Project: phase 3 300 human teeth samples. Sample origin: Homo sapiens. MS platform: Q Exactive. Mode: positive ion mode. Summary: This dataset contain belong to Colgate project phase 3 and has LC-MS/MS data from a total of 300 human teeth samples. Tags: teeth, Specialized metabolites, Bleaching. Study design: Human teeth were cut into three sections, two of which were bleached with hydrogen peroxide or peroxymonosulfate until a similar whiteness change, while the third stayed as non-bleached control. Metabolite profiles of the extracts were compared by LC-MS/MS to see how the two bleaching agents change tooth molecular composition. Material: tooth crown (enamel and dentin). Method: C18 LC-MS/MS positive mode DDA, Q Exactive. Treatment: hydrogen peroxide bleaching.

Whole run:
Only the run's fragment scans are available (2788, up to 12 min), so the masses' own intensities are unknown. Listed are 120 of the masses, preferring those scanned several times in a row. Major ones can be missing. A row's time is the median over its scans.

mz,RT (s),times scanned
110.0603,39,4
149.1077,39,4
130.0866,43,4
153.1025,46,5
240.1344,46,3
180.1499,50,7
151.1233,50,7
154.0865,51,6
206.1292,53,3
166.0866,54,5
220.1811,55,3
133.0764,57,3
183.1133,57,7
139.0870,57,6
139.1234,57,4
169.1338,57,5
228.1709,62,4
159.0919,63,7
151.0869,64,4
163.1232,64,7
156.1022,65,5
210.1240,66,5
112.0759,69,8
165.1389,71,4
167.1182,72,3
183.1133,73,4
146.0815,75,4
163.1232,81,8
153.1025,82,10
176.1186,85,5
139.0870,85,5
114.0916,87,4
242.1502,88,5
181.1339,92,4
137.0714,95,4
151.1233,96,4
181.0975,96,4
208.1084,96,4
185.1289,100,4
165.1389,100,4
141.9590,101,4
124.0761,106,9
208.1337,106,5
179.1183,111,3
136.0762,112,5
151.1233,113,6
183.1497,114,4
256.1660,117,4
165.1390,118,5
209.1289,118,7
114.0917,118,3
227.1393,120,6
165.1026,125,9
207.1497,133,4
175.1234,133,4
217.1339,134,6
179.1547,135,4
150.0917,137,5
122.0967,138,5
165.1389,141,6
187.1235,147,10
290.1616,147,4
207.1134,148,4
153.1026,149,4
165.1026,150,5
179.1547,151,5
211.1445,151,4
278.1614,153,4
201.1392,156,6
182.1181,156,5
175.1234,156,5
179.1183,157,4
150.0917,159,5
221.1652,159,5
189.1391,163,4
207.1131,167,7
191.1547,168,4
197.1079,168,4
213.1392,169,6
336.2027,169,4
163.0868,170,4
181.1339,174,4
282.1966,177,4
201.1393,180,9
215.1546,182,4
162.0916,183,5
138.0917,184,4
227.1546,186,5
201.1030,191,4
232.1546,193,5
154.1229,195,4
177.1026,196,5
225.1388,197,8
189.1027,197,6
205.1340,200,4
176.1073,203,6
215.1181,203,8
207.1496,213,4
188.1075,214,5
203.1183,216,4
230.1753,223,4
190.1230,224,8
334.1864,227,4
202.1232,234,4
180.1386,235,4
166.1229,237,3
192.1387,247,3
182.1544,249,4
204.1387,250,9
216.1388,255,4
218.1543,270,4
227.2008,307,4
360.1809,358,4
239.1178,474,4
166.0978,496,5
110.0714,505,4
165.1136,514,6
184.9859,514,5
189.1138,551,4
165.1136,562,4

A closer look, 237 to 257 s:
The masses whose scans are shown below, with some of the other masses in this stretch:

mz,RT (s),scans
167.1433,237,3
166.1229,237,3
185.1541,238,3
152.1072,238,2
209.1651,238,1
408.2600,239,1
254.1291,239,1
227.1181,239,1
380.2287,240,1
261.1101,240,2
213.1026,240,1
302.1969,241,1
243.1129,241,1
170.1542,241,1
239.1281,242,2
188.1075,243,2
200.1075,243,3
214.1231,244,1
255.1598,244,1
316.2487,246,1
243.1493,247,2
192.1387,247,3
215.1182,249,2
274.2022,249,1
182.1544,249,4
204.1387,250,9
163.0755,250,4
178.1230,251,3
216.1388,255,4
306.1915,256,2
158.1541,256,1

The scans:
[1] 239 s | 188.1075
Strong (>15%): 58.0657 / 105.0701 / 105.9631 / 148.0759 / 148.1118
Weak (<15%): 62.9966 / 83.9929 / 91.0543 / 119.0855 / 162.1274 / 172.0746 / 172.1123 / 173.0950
Ion formula C12H14NO+; adduct and structure open.
Peak formulas, by exact mass:
- 58.0657 = C3H8N+
- 91.0543 = C7H7+
- 105.0701 = C8H9+
- 119.0855 = C9H11+
- 148.0759 = C9H10NO+

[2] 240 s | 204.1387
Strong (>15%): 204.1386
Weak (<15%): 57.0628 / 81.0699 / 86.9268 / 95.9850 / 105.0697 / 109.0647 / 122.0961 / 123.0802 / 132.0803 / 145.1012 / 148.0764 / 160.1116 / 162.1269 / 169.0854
Ion formula C13H18NO+; adduct and structure open.
Peak formulas, by exact mass:
- 81.0699 = C6H9+
- 105.0697 = C8H9+
- 109.0647 = C7H9O+
- 122.0961 = C8H12N+
- 123.0802 = C8H11O+
- 132.0803 = C9H10N+
- 145.1012 = C11H13+
- 148.0764 = C9H10NO+
- 160.1116 = C11H14N+
- 204.1386 = C13H18NO+ (precursor)

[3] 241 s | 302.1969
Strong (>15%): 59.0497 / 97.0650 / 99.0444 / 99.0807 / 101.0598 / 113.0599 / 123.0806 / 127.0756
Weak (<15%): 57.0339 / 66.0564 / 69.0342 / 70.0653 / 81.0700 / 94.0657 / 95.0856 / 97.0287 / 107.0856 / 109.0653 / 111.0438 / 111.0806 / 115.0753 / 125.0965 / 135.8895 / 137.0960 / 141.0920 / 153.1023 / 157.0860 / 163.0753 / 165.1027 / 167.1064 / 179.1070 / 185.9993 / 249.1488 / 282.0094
Ion C15H28NO5+, likely [M+NH4]+ of C15H24O5; structure open.
Peak formulas, by exact mass:
- 57.0339 = C3H5O+
- 59.0497 = C3H7O+
- 69.0342 = C4H5O+
- 81.0700 = C6H9+
- 95.0856 = C7H11+
- 97.0287 = C5H5O2+
- 97.0650 = C6H9O+
- 99.0444 = C5H7O2+
- 99.0807 = C6H11O+
- 101.0598 = C5H9O2+
- 107.0856 = C8H11+
- 109.0653 = C7H9O+
- 111.0438 = C6H7O2+
- 111.0806 = C7H11O+
- 113.0599 = C6H9O2+
- 115.0753 = C6H11O2+
- 123.0806 = C8H11O+
- 125.0965 = C8H13O+
- 127.0756 = C7H11O2+
- 137.0960 = C9H13O+
- 141.0920 = C8H13O2+
- 157.0860 = C8H13O3+
- 163.0753 = C10H11O2+
- 167.1064 = C10H15O2+
- 249.1488 = C15H21O3+

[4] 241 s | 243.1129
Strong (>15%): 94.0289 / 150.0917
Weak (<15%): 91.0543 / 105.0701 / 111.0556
Ion formula C14H15N2O2+; adduct and structure open.
Peak formulas, by exact mass:
- 94.0289 = C5H4NO+
- 105.0701 = C8H9+
- 150.0917 = C9H12NO+

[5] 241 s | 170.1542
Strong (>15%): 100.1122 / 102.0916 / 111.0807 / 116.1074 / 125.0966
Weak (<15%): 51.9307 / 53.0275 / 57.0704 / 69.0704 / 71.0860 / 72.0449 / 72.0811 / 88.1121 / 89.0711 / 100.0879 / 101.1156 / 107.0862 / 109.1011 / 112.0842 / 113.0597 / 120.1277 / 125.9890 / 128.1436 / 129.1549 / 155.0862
Ion formula C10H20NO+; adduct and structure open.
Peak formulas, by exact mass:
- 57.0704 = C4H9+
- 69.0704 = C5H9+
- 71.0860 = C5H11+
- 72.0449 = C3H6NO+
- 72.0811 = C4H10N+
- 88.1121 = C5H14N+
- 100.1122 = C6H14N+
- 102.0916 = C5H12NO+
- 107.0862 = C8H11+
- 109.1011 = C8H13+
- 111.0807 = C7H11O+
- 116.1074 = C6H14NO+
- 125.0966 = C8H13O+
- 128.1436 = C8H18N+

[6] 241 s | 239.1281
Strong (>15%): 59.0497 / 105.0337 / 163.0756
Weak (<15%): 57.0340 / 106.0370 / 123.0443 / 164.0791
Ion C13H19O4+, likely [M+H]+ of C13H18O4; structure open.
Structure candidates for C13H18O4 [M+H]+, most likely first:
- 14% 2-[2-(2-methoxyethoxy)ethoxy]-1-phenylethanone, COCCOCCOCC(=O)c1ccccc1
- 9% 1-(2-hydroxypropoxy)propan-2-yl benzoate, CC(O)COCC(C)OC(=O)c1ccccc1
- 77% something else
Peak formulas, by exact mass:
- 57.0340 = C3H5O+
- 59.0497 = C3H7O+
- 105.0337 = C7H5O+
- 163.0756 = C10H11O2+

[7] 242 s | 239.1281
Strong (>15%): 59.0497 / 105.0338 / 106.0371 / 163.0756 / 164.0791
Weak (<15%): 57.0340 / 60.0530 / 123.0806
Ion C13H19O4+, likely [M+H]+ of C13H18O4; structure open. Class: Benzene and substituted derivatives.
Structure candidates for C13H18O4 [M+H]+, most likely first:
- 5% 1-(1-hydroxypropan-2-yloxy)propan-2-yl benzoate, CC(CO)OCC(C)OC(=O)c1ccccc1
- 4% 3-(3-hydroxypropoxy)propyl benzoate, O=C(OCCCOCCCO)c1ccccc1
- 3% 1-(2-hydroxypropoxy)propan-2-yl benzoate, CC(O)COCC(C)OC(=O)c1ccccc1
- 88% something else
Peak formulas, by exact mass:
- 57.0340 = C3H5O+
- 59.0497 = C3H7O+
- 105.0338 = C7H5O+
- 163.0756 = C10H11O2+

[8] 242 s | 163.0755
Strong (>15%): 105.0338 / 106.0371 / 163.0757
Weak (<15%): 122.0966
Ion formula C10H11O2+; adduct and structure open. May be an in-source fragment.
Peak formulas, by exact mass:
- 105.0338 = C7H5O+
- 163.0757 = C10H11O2+ (precursor)

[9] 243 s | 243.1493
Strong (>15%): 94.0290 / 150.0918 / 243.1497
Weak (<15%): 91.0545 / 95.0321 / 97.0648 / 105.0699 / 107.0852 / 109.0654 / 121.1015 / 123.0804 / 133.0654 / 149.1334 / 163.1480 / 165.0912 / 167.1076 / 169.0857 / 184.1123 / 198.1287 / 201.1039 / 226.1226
Ion C15H19N2O+, likely [M+H]+ of C15H18N2O; structure open.
Peak formulas, by exact mass:
- 91.0545 = C7H7+
- 94.0290 = C5H4NO+
- 97.0648 = C6H9O+
- 105.0699 = C8H9+
- 123.0804 = C8H11O+
- 150.0918 = C9H12NO+
- 184.1123 = C13H14N+
- 226.1226 = C15H16NO+
- 243.1497 = C15H19N2O+ (precursor)

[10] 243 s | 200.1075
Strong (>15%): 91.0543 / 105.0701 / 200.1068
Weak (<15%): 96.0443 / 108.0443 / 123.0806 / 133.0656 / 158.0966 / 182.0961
Ion formula C13H14NO+; adduct and structure open.
Peak formulas, by exact mass:
- 91.0543 = C7H7+
- 105.0701 = C8H9+
- 123.0806 = C8H11O+
- 133.0656 = C9H9O+
- 158.0966 = C11H12N+
- 200.1068 = C13H14NO+ (precursor)

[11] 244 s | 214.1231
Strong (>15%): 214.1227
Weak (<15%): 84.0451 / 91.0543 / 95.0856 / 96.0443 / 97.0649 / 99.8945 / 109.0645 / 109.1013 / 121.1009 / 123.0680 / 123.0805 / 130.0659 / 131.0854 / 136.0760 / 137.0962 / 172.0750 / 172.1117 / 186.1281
Ion formula C14H16NO+; adduct and structure open.
Peak formulas, by exact mass:
- 84.0451 = C4H6NO+
- 91.0543 = C7H7+
- 95.0856 = C7H11+
- 96.0443 = C5H6NO+
- 97.0649 = C6H9O+
- 109.0645 = C7H9O+
- 109.1013 = C8H13+
- 121.1009 = C9H13+
- 123.0680 = C7H9NO+•
- 123.0805 = C8H11O+
- 130.0659 = C9H8N+
- 131.0854 = C10H11+
- 136.0760 = C8H10NO+
- 137.0962 = C9H13O+
- 172.1117 = C12H14N+
- 186.1281 = C13H16N+
- 214.1227 = C14H16NO+ (precursor)

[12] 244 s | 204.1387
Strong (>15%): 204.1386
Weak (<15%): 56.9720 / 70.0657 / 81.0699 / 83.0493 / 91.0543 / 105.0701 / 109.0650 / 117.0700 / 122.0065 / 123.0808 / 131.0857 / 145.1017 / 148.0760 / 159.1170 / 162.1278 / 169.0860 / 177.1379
Ion formula C13H18NO+; adduct and structure open.
Peak formulas, by exact mass:
- 70.0657 = C4H8N+
- 81.0699 = C6H9+
- 83.0493 = C5H7O+
- 91.0543 = C7H7+
- 105.0701 = C8H9+
- 109.0650 = C7H9O+
- 117.0700 = C9H9+
- 123.0808 = C8H11O+
- 131.0857 = C10H11+
- 145.1017 = C11H13+
- 148.0760 = C9H10NO+
- 159.1170 = C12H15+
- 162.1278 = C11H16N+
- 204.1386 = C13H18NO+ (precursor)

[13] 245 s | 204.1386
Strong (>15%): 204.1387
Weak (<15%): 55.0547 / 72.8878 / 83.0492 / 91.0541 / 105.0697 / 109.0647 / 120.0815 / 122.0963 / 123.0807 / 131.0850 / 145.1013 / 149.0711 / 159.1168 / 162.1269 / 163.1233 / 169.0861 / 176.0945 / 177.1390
Ion formula C13H18NO+; adduct and structure open.
Peak formulas, by exact mass:
- 55.0547 = C4H7+
- 83.0492 = C5H7O+
- 91.0541 = C7H7+
- 105.0697 = C8H9+
- 109.0647 = C7H9O+
- 120.0815 = C8H10N+
- 122.0963 = C8H12N+
- 123.0807 = C8H11O+
- 131.0850 = C10H11+
- 145.1013 = C11H13+
- 159.1168 = C12H15+
- 204.1387 = C13H18NO+ (precursor)

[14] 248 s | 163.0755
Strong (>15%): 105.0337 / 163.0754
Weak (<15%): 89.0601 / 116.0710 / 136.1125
Ion formula C10H11O2+; adduct and structure open.
Structure candidates for C10H10O2 [M+H]+, most likely first:
- 48% Benzoylacetone, CC(=O)CC(=O)c1ccccc1
- 10% Allyl benzoate, C=CCOC(=O)c1ccccc1
- 42% something else
Peak formulas, by exact mass:
- 105.0337 = C7H5O+
- 163.0754 = C10H11O2+ (precursor)

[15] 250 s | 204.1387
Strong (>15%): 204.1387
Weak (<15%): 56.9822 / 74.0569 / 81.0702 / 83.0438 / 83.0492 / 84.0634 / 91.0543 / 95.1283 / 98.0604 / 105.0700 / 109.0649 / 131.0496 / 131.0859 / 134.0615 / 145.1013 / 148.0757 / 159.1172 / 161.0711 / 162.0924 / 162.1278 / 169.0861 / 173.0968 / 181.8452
Ion formula C13H18NO+; adduct and structure open.
Peak formulas, by exact mass:
- 81.0702 = C6H9+
- 83.0492 = C5H7O+
- 91.0543 = C7H7+
- 98.0604 = C5H8NO+
- 105.0700 = C8H9+
- 109.0649 = C7H9O+
- 131.0496 = C9H7O+
- 131.0859 = C10H11+
- 145.1013 = C11H13+
- 148.0757 = C9H10NO+
- 159.1172 = C12H15+
- 162.0924 = C10H12NO+
- 162.1278 = C11H16N+
- 173.0968 = C12H13O+
- 204.1387 = C13H18NO+ (precursor)

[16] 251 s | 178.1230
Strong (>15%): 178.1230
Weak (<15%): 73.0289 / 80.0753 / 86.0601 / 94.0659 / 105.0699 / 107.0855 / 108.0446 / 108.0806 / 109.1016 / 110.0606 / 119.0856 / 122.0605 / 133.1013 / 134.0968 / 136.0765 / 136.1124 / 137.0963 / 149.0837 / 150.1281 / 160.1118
Ion formula C11H16NO+; adduct and structure open.
Peak formulas, by exact mass:
- 86.0601 = C4H8NO+
- 94.0659 = C6H8N+
- 105.0699 = C8H9+
- 107.0855 = C8H11+
- 108.0446 = C6H6NO+
- 108.0806 = C7H10N+
- 109.1016 = C8H13+
- 110.0606 = C6H8NO+
- 119.0856 = C9H11+
- 122.0605 = C7H8NO+
- 133.1013 = C10H13+
- 134.0968 = C9H12N+
- 136.0765 = C8H10NO+
- 136.1124 = C9H14N+
- 137.0963 = C9H13O+
- 149.0837 = C9H11NO+•
- 150.1281 = C10H16N+
- 160.1118 = C11H14N+
- 178.1230 = C11H16NO+ (precursor)

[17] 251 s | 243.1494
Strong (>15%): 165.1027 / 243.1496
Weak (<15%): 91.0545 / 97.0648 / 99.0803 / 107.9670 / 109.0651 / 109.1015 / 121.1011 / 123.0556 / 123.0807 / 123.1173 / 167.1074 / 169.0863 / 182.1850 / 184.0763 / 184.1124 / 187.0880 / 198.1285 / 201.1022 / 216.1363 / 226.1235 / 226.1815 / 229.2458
Ion C15H19N2O+, likely [M+H]+ of C15H18N2O; structure open.
Peak formulas, by exact mass:
- 91.0545 = C7H7+
- 97.0648 = C6H9O+
- 99.0803 = C6H11O+
- 109.0651 = C7H9O+
- 109.1015 = C8H13+
- 121.1011 = C9H13+
- 123.0556 = C6H7N2O+
- 123.0807 = C8H11O+
- 123.1173 = C9H15+
- 165.1027 = C9H13N2O+
- 184.0763 = C12H10NO+
- 184.1124 = C13H14N+
- 187.0880 = C11H11N2O+
- 198.1285 = C14H16N+
- 201.1022 = C12H13N2O+
- 226.1235 = C15H16NO+
- 243.1496 = C15H19N2O+ (precursor)

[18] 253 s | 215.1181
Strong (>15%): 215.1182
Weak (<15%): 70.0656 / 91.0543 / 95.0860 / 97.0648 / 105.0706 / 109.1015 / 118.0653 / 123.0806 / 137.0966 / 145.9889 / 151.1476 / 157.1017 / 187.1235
Ion C13H15N2O+, likely [M+H]+ of C13H14N2O; structure open.
Structure candidates for C13H14N2O [M+H]+, most likely first:
- 17% 4-benzylidene-2-propan-2-yl-1H-imidazol-5-one, CC(C)C1=NC(=Cc2ccccc2)C(=O)N1
- 6% 4-benzylidene-2-propyl-1H-imidazol-5-one, CCCC1=NC(=Cc2ccccc2)C(=O)N1
- 77% something else
Peak formulas, by exact mass:
- 70.0656 = C4H8N+
- 91.0543 = C7H7+
- 95.0860 = C7H11+
- 97.0648 = C6H9O+
- 105.0706 = C8H9+
- 118.0653 = C8H8N+
- 123.0806 = C8H11O+
- 137.0966 = C9H13O+
- 157.1017 = C12H13+
- 187.1235 = C12H15N2+
- 215.1182 = C13H15N2O+ (precursor)

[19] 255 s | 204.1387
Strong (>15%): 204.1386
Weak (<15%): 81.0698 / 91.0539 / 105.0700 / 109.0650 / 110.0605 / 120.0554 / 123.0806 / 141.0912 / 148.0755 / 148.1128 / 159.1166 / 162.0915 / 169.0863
Ion formula C13H18NO+; adduct and structure open.
Peak formulas, by exact mass:
- 81.0698 = C6H9+
- 91.0539 = C7H7+
- 105.0700 = C8H9+
- 109.0650 = C7H9O+
- 110.0605 = C6H8NO+
- 123.0806 = C8H11O+
- 148.0755 = C9H10NO+
- 148.1128 = C10H14N+
- 159.1166 = C12H15+
- 162.0915 = C10H12NO+
- 204.1386 = C13H18NO+ (precursor)

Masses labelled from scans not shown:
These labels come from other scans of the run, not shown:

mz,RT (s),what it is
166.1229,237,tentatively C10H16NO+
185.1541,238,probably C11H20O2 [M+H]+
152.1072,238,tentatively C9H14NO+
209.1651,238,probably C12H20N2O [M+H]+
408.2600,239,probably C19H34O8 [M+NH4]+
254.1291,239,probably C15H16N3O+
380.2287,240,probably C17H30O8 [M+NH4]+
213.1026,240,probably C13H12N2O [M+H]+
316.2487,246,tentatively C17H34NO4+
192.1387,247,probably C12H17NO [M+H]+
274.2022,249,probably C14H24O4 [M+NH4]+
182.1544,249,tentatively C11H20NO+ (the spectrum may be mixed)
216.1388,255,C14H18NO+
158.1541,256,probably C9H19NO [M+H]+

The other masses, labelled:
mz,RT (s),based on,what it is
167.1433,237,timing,probably [M+H-H2O]+ of the molecule that gives 185.1541 (C11H20O2)
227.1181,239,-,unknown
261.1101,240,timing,probably [M+Na]+ of the molecule that gives 239.1281 (C13H18O4)
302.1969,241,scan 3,probably C15H24O5 [M+NH4]+
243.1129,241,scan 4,C14H15N2O2+
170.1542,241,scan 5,C10H20NO+
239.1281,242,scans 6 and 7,probably C13H18O4 [M+H]+
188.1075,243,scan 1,C12H14NO+
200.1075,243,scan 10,C13H14NO+
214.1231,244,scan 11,C14H16NO+
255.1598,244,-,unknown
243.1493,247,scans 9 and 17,probably C15H18N2O [M+H]+
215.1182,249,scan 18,probably C13H14N2O [M+H]+
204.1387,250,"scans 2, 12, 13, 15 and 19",C13H18NO+
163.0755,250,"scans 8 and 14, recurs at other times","C10H11O2+ (perhaps background, or a peak's tail)"
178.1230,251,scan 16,C11H16NO+
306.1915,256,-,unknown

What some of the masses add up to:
- At 238 s, 2 masses probably come from one molecule, C11H20O2: 185.1541 [M+H]+ and 167.1433 [M+H-H2O]+.
- At 242 s, 2 masses probably come from one molecule, C13H18O4: 239.1281 [M+H]+ and 261.1101 [M+Na]+.